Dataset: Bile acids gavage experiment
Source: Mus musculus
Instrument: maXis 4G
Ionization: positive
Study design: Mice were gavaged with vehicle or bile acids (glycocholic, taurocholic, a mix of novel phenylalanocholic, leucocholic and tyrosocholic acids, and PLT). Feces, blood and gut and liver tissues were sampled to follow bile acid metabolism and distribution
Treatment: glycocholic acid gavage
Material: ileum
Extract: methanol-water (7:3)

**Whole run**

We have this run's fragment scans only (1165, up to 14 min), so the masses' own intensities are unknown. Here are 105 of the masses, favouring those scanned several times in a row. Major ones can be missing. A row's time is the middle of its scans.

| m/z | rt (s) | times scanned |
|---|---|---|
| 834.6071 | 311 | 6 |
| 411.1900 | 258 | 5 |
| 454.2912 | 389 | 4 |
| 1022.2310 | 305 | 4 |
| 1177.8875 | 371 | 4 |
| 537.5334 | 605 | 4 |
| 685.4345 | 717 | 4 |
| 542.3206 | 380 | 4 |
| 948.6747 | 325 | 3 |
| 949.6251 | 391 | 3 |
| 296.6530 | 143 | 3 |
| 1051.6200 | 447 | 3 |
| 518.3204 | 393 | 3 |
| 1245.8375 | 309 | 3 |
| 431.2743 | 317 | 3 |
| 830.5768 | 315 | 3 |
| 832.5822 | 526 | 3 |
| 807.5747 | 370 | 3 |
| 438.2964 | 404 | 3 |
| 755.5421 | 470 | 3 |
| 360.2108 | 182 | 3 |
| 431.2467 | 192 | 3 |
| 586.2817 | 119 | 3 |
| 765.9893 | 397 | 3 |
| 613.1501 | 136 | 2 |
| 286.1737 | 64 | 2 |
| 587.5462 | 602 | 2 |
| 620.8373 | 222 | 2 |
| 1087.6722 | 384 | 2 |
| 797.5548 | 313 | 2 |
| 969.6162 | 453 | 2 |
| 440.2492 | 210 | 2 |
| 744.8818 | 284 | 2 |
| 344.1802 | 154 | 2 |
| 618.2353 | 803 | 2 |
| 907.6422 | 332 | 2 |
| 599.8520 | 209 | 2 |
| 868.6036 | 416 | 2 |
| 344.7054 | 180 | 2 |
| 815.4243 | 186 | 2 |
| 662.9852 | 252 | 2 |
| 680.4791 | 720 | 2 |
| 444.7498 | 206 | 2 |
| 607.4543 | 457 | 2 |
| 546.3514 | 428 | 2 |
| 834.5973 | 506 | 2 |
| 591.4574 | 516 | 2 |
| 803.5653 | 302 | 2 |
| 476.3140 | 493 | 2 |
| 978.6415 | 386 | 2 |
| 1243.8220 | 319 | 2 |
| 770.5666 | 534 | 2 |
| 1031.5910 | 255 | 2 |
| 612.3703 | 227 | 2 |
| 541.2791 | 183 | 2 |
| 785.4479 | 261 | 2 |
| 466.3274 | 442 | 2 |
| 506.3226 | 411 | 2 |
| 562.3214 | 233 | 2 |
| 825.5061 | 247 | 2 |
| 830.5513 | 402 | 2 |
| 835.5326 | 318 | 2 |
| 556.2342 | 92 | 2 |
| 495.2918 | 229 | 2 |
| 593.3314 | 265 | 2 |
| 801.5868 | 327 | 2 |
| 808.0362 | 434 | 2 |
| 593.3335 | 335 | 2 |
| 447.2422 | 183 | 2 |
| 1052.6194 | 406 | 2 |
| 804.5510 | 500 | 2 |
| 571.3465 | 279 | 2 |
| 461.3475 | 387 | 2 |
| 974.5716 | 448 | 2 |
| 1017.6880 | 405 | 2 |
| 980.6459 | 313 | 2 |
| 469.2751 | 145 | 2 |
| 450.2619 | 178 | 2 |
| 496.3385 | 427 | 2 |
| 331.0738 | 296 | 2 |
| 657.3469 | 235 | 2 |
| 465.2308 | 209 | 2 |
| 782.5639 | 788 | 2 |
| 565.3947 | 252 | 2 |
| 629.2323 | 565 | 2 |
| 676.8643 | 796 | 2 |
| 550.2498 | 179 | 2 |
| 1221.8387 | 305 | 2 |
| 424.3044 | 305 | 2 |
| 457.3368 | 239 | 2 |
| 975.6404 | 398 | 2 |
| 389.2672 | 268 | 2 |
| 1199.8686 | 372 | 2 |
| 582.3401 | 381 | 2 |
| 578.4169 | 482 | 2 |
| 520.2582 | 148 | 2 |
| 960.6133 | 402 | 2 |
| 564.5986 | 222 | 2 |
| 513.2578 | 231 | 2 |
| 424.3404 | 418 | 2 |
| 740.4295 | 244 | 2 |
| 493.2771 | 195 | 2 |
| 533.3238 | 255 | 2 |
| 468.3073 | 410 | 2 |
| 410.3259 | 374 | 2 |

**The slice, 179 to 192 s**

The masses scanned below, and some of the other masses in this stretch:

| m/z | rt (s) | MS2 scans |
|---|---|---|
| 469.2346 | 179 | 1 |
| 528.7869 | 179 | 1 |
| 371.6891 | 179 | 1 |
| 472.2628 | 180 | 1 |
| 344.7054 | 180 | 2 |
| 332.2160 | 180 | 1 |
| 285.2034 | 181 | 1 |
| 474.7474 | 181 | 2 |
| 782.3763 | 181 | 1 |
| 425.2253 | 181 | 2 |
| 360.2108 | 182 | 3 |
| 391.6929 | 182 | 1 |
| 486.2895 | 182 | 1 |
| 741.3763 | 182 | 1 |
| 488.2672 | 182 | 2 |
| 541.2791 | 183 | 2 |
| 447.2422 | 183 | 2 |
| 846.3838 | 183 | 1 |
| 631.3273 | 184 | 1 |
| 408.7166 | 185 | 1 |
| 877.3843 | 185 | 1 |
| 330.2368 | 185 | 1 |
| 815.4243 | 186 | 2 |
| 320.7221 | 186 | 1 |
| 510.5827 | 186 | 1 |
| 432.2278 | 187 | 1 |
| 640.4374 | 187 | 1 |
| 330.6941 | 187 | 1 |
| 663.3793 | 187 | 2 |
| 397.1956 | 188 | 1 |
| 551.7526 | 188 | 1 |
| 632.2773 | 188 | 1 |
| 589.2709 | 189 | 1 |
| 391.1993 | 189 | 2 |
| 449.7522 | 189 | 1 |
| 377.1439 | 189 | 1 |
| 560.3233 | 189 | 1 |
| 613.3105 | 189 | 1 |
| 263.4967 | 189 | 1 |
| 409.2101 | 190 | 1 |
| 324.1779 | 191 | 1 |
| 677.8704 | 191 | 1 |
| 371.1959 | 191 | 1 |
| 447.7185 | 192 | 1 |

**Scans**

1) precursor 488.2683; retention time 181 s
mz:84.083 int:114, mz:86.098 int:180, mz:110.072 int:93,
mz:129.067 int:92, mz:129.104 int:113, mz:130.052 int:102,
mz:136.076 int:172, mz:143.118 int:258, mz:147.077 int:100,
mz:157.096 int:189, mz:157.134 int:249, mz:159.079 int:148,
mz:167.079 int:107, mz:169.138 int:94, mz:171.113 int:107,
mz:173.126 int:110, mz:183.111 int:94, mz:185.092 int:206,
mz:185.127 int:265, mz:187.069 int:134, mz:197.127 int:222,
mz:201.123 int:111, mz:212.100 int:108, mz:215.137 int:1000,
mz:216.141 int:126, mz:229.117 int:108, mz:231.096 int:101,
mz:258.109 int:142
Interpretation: By mass alone: 157.134 C8H17N2O+, 136.076 C8H10NO+. Possible markers: 136.076 (tyrosine immonium).

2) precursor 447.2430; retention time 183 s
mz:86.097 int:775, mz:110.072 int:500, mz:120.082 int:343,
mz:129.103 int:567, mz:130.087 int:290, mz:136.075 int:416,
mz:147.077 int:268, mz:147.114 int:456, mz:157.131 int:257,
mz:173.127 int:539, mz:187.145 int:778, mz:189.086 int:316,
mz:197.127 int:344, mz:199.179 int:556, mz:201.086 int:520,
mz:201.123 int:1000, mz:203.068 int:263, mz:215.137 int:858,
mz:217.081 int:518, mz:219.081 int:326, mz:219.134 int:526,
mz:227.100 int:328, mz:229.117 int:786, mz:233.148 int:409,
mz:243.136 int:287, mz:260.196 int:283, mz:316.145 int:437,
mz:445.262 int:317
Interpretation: By mass alone: 130.087 C6H12NO2+, 129.103 C6H13N2O+.

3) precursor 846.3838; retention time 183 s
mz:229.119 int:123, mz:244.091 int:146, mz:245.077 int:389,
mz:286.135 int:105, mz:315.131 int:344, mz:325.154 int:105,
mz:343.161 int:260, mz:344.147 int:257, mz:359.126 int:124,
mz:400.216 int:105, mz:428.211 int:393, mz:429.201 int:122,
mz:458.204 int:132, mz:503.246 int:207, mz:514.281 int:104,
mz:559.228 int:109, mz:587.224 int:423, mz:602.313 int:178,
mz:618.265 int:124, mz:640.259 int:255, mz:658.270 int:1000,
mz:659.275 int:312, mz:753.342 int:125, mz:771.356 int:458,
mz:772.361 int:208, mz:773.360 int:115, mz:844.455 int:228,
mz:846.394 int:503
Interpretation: Ion formula probably C34H56N9O16+. Confidence 0.65.
Annotated peaks:
- m/z 771.356 C32H51N8O14+ (loss of C2H5NO2)
- m/z 753.342 C32H49N8O13+ (loss of C2H7NO3)
- m/z 587.224 C18H35N8O14+

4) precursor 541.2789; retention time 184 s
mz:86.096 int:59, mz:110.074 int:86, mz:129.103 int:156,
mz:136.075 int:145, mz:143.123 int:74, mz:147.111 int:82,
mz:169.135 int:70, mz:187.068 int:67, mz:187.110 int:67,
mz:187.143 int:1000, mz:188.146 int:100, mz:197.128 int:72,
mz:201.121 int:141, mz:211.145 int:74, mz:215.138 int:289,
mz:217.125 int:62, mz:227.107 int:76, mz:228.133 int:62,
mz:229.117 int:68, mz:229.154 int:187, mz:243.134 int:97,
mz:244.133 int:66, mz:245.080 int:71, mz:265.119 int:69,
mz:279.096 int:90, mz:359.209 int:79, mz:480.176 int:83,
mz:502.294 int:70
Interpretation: By mass alone: 169.135 C9H17N2O+, 129.103 C6H13N2O+, 86.096 C5H12N+.

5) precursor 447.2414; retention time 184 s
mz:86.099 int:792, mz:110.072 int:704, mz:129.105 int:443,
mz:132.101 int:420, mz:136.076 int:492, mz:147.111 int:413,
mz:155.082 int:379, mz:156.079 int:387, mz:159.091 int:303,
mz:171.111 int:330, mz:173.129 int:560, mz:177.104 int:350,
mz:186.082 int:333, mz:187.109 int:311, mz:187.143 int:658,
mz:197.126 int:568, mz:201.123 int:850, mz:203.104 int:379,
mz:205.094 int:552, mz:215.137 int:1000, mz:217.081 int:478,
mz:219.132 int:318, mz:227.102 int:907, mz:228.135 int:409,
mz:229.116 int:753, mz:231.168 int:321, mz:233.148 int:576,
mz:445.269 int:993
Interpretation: By mass alone: 159.091 C10H11N2+. Possible markers: 159.091 (tryptophan immonium).

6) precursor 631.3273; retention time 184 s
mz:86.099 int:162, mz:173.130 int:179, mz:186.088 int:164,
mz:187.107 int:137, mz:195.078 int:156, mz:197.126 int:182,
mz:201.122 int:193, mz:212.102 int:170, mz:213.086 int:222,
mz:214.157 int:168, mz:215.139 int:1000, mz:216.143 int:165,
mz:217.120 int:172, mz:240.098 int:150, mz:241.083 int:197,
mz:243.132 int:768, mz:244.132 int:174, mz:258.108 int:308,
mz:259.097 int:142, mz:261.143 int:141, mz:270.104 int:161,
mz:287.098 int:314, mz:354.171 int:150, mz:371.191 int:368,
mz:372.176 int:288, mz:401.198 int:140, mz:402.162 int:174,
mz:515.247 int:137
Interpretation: Ion formula probably C27H47N6O11+. Confidence 0.54.
Annotated peaks:
- m/z 402.162 C15H24N5O8+
- m/z 401.198 C12H29N6O9+
- m/z 372.176 C16H26N3O7+
- m/z 270.104 C6H16N5O7+
- m/z 258.108 C10H16N3O5+
- m/z 243.132 C9H17N5O3+•
- m/z 240.098 C10H14N3O4+
- m/z 215.139 C10H19N2O3+
- m/z 213.086 C9H13N2O4+
- m/z 212.102 C9H14N3O3+
- m/z 197.126 C8H15N5O+•
- m/z 195.078 C12H9N3+•
- m/z 187.107 C8H15N2O3+
- m/z 186.088 C7H12N3O3+

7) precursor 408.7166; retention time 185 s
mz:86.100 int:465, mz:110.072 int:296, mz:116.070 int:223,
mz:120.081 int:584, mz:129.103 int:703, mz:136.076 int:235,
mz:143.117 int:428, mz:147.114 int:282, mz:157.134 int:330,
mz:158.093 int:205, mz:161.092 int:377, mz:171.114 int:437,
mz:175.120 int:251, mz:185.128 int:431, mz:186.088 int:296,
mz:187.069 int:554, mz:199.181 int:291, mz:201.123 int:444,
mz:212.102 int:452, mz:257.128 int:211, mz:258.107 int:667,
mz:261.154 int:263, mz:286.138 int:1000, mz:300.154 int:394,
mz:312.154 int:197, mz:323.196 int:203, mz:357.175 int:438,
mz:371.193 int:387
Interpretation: By mass alone: 157.134 C8H17N2O+, 136.076 C8H10NO+, 129.103 C6H13N2O+, 120.081 C8H10N+, 116.070 C5H10NO2+. Possible markers: 136.076 (tyrosine immonium), 120.081 (phenylalanine immonium).

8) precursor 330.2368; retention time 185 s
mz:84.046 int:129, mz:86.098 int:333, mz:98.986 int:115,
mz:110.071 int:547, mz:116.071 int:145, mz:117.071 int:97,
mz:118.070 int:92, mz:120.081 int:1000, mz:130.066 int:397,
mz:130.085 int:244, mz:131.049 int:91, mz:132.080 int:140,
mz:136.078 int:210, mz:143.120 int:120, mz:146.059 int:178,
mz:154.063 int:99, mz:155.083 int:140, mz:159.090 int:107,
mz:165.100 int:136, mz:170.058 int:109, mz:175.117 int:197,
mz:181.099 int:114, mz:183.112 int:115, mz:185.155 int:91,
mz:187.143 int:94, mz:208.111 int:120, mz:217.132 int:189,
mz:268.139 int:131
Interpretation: By mass alone: 120.081 C8H10N+, 117.071 C9H9+, 116.071 C5H10NO2+. Possible markers: 120.081 (phenylalanine immonium).

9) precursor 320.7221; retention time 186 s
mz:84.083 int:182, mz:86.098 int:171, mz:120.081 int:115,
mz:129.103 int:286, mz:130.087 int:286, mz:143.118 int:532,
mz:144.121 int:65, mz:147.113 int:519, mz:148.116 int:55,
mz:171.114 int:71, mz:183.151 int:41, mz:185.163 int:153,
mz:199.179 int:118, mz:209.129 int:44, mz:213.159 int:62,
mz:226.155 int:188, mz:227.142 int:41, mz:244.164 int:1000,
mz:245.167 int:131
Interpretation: By mass alone: 120.081 C8H10N+.

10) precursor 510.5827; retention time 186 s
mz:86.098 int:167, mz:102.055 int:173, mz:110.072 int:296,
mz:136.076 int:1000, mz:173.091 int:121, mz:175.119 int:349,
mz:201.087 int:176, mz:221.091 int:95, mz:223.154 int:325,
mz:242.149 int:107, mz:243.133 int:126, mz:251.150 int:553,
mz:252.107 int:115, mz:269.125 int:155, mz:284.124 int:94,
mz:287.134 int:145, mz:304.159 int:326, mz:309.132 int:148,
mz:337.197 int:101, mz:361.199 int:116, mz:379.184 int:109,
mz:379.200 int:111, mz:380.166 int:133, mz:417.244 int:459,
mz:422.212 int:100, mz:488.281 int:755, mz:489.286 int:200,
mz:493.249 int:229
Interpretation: By mass alone: 136.076 C8H10NO+, 102.055 C4H8NO2+. Possible markers: 136.076 (tyrosine immonium).

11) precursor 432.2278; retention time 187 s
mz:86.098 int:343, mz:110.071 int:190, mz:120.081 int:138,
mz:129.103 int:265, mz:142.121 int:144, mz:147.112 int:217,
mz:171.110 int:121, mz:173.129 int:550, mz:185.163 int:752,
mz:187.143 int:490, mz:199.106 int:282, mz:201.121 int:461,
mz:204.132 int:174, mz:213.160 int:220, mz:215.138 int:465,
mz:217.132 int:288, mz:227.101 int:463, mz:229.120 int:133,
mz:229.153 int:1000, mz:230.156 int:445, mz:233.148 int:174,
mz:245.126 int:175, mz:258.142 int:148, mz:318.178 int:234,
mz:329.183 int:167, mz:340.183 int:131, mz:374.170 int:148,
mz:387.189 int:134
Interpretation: By mass alone: 147.112 C6H15N2O2+, 120.081 C8H10N+.

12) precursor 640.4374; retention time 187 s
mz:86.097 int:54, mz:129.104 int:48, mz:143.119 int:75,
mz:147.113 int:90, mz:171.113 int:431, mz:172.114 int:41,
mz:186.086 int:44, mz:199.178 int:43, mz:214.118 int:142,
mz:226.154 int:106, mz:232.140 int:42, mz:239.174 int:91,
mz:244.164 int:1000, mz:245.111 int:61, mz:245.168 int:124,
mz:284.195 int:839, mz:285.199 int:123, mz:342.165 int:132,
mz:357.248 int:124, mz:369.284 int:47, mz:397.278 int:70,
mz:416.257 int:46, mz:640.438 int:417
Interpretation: Ion C31H58N7O7+, likely [M+H]+ of C31H57N7O7; structure open. Confidence 0.87.
Annotated peaks:
- m/z 640.438 C31H58N7O7+ precursor
- m/z 397.278 C15H37N6O6+
- m/z 357.248 C17H33N4O4+
- m/z 232.140 C8H18N5O3+
- m/z 214.118 C9H16N3O3+
- m/z 186.086 C7H12N3O3+
- m/z 171.113 C8H15N2O2+
- m/z 147.113 C6H15N2O2+
- m/z 143.119 C7H15N2O+
- m/z 86.097 C5H12N+

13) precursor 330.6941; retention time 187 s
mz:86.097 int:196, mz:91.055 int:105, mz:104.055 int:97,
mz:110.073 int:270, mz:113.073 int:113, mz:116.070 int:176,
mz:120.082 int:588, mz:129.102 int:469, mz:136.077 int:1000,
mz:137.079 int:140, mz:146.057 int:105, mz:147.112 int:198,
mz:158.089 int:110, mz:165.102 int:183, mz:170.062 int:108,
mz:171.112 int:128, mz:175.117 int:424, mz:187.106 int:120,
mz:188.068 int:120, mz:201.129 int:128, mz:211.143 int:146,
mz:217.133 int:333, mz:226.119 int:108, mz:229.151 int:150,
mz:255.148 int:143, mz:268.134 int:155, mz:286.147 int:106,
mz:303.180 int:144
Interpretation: By mass alone: 116.070 C5H10NO2+, 91.055 C7H7+, 86.097 C5H12N+. Possible markers: 86.097 (leucine or isoleucine immonium).

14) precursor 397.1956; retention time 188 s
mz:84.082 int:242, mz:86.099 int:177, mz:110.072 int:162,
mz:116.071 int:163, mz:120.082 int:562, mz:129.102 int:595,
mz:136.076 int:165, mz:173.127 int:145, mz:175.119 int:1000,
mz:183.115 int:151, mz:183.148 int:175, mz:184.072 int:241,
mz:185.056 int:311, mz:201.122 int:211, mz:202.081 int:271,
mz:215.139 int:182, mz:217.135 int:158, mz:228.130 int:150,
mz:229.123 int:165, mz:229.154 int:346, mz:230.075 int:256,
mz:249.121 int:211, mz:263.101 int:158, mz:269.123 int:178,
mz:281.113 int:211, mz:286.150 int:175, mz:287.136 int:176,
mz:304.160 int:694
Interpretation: Losses from the precursor: C6H12O6 to 217.135. By mass alone: 136.076 C8H10NO+, 116.071 C5H10NO2+. Possible markers: 136.076 (tyrosine immonium).

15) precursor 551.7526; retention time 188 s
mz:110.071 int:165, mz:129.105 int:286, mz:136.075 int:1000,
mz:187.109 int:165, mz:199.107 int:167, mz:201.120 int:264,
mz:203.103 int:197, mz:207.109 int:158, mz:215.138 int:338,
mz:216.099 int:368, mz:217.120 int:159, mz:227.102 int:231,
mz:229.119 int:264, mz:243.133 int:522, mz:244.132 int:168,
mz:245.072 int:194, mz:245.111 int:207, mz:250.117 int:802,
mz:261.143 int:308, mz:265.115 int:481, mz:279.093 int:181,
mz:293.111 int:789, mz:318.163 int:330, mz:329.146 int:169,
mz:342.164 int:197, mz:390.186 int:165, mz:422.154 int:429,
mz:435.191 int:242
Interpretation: Unassigned.

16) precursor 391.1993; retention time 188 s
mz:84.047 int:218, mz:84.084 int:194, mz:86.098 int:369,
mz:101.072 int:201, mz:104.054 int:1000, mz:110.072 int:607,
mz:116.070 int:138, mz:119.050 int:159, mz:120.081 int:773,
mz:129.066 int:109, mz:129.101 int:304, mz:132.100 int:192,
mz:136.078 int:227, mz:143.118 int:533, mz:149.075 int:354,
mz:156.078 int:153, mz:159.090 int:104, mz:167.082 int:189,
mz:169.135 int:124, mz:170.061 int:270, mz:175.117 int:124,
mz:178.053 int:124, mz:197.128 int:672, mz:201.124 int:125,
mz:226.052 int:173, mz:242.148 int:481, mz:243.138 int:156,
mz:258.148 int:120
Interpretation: Ion formula probably C16H31N4O5S+. Confidence 0.65.
Annotated peaks:
- m/z 243.138 C14H17N3O+•
- m/z 201.124 C9H17N2O3+ (loss of C7H14N2O2S)
- m/z 197.128 C10H17N2O2+ (loss of C6H14N2O3S)
- m/z 178.053 C6H12NO3S+
- m/z 170.061 C6H10N4S+•
- m/z 167.082 C8H11N2O2+
- m/z 149.075 C5H13N2OS+
- m/z 143.118 C7H15N2O+
- m/z 129.101 C6H13N2O+
- m/z 129.066 C5H9N2O2+
- m/z 120.081 C8H10N+
- m/z 116.070 C5H10NO2+
- m/z 104.054 C4H10NS+

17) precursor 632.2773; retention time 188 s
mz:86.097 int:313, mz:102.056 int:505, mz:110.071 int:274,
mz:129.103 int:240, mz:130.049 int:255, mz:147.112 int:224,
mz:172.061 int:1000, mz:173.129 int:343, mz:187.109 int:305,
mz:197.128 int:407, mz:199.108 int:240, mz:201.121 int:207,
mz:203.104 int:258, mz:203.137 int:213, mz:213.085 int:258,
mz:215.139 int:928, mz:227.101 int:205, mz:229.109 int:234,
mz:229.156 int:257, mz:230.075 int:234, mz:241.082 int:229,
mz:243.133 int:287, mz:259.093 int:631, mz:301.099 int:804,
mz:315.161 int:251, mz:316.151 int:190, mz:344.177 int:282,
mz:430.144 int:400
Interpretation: By mass alone: 147.112 C6H15N2O2+, 102.056 C4H8NO2+, 86.097 C5H12N+.

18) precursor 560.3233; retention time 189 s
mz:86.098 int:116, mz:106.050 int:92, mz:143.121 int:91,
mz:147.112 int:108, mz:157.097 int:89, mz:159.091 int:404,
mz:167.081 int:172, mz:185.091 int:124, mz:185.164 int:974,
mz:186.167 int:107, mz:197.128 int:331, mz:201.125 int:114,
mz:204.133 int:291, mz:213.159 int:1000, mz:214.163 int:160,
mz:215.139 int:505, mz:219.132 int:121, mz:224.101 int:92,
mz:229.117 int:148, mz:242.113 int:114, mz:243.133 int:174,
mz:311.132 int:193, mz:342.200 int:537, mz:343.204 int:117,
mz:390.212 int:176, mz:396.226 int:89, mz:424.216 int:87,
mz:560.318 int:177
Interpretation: Ion formula probably C25H46N5O9+. This spectrum alone may not be enough to confirm it. Confidence 0.63.
Annotated peaks:
- m/z 390.212 C18H32NO8+ (loss of C7H14N4O)
- m/z 242.113 C10H16N3O4+
- m/z 215.139 C10H19N2O3+
- m/z 213.159 C11H21N2O2+
- m/z 204.133 C8H18N3O3+
- m/z 201.125 C12H15N3+•
- m/z 197.128 C10H17N2O2+
- m/z 185.164 C10H21N2O+
- m/z 185.091 C8H13N2O3+
- m/z 167.081 C8H11N2O2+
- m/z 159.091 C10H11N2+
- m/z 157.097 C7H13N2O2+
- m/z 147.112 C6H15N2O2+
- m/z 106.050 C3H8NO3+

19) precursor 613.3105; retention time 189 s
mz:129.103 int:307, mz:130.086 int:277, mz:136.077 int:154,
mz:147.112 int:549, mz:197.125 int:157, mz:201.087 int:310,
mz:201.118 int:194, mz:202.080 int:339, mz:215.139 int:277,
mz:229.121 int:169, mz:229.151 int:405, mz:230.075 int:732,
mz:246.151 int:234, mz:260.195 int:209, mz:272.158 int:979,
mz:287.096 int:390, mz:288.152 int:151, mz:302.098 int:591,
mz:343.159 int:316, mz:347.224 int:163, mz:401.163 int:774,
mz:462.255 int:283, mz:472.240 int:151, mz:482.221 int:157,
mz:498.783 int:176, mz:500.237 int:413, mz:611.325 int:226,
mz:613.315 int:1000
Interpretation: By mass alone: 147.112 C6H15N2O2+, 136.077 C8H10NO+. Possible markers: 136.077 (tyrosine immonium).

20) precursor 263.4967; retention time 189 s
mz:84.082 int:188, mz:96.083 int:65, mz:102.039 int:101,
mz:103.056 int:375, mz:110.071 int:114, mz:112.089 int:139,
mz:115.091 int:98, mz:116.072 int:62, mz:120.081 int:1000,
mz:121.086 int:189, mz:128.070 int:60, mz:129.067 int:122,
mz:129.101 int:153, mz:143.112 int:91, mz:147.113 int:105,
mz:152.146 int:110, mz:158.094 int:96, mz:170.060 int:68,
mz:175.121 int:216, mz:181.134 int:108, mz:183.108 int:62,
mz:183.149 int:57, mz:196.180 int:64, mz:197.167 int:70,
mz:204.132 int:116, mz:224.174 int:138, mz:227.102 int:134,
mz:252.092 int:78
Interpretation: Unknown.

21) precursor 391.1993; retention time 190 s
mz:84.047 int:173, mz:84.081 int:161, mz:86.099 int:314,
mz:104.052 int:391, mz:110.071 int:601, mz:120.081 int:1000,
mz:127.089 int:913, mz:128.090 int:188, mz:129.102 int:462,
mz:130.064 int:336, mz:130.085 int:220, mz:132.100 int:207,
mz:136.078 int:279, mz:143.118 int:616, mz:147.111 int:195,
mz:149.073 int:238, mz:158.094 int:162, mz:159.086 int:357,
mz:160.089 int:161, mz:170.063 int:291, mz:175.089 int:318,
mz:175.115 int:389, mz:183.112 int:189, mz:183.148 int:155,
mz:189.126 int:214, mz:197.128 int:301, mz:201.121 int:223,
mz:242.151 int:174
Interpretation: By mass alone: 130.064 C9H8N+, 120.081 C8H10N+, 84.081 C5H10N+. Possible markers: 130.064 (indole methylene), 120.081 (phenylalanine immonium), 84.081 (lysine or pipecolate immonium).

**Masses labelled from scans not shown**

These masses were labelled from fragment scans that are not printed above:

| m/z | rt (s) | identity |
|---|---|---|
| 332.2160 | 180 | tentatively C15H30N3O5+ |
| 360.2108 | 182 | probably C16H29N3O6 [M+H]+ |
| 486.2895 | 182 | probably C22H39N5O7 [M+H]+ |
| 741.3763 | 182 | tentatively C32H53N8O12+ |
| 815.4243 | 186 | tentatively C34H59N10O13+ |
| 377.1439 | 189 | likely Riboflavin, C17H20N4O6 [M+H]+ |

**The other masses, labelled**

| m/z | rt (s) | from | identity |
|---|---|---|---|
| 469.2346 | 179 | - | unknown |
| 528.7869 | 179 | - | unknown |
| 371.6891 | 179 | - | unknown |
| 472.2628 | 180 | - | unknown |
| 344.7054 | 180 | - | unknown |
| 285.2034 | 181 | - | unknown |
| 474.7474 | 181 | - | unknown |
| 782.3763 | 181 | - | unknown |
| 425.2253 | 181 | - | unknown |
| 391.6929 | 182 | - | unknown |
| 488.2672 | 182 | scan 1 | unknown |
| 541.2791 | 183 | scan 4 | unknown |
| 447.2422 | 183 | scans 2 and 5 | unknown |
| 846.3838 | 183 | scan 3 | tentatively C34H56N9O16+ |
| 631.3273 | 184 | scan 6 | tentatively C27H47N6O11+ |
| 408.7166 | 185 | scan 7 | unknown |
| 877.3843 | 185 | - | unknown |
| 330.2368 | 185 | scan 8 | unknown |
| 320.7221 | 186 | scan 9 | unknown |
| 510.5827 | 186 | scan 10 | unknown |
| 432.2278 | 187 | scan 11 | unknown |
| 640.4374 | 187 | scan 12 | probably C31H57N7O7 [M+H]+ |
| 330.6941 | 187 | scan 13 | unknown |
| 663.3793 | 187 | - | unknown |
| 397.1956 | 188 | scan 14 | unknown |
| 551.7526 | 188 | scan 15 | unknown |
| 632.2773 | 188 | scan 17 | unknown |
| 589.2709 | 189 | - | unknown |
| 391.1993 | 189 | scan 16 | tentatively C16H31N4O5S+ |
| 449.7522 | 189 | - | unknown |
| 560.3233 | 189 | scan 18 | tentatively C25H46N5O9+ |
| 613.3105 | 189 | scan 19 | unknown |
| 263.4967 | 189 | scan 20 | unknown |
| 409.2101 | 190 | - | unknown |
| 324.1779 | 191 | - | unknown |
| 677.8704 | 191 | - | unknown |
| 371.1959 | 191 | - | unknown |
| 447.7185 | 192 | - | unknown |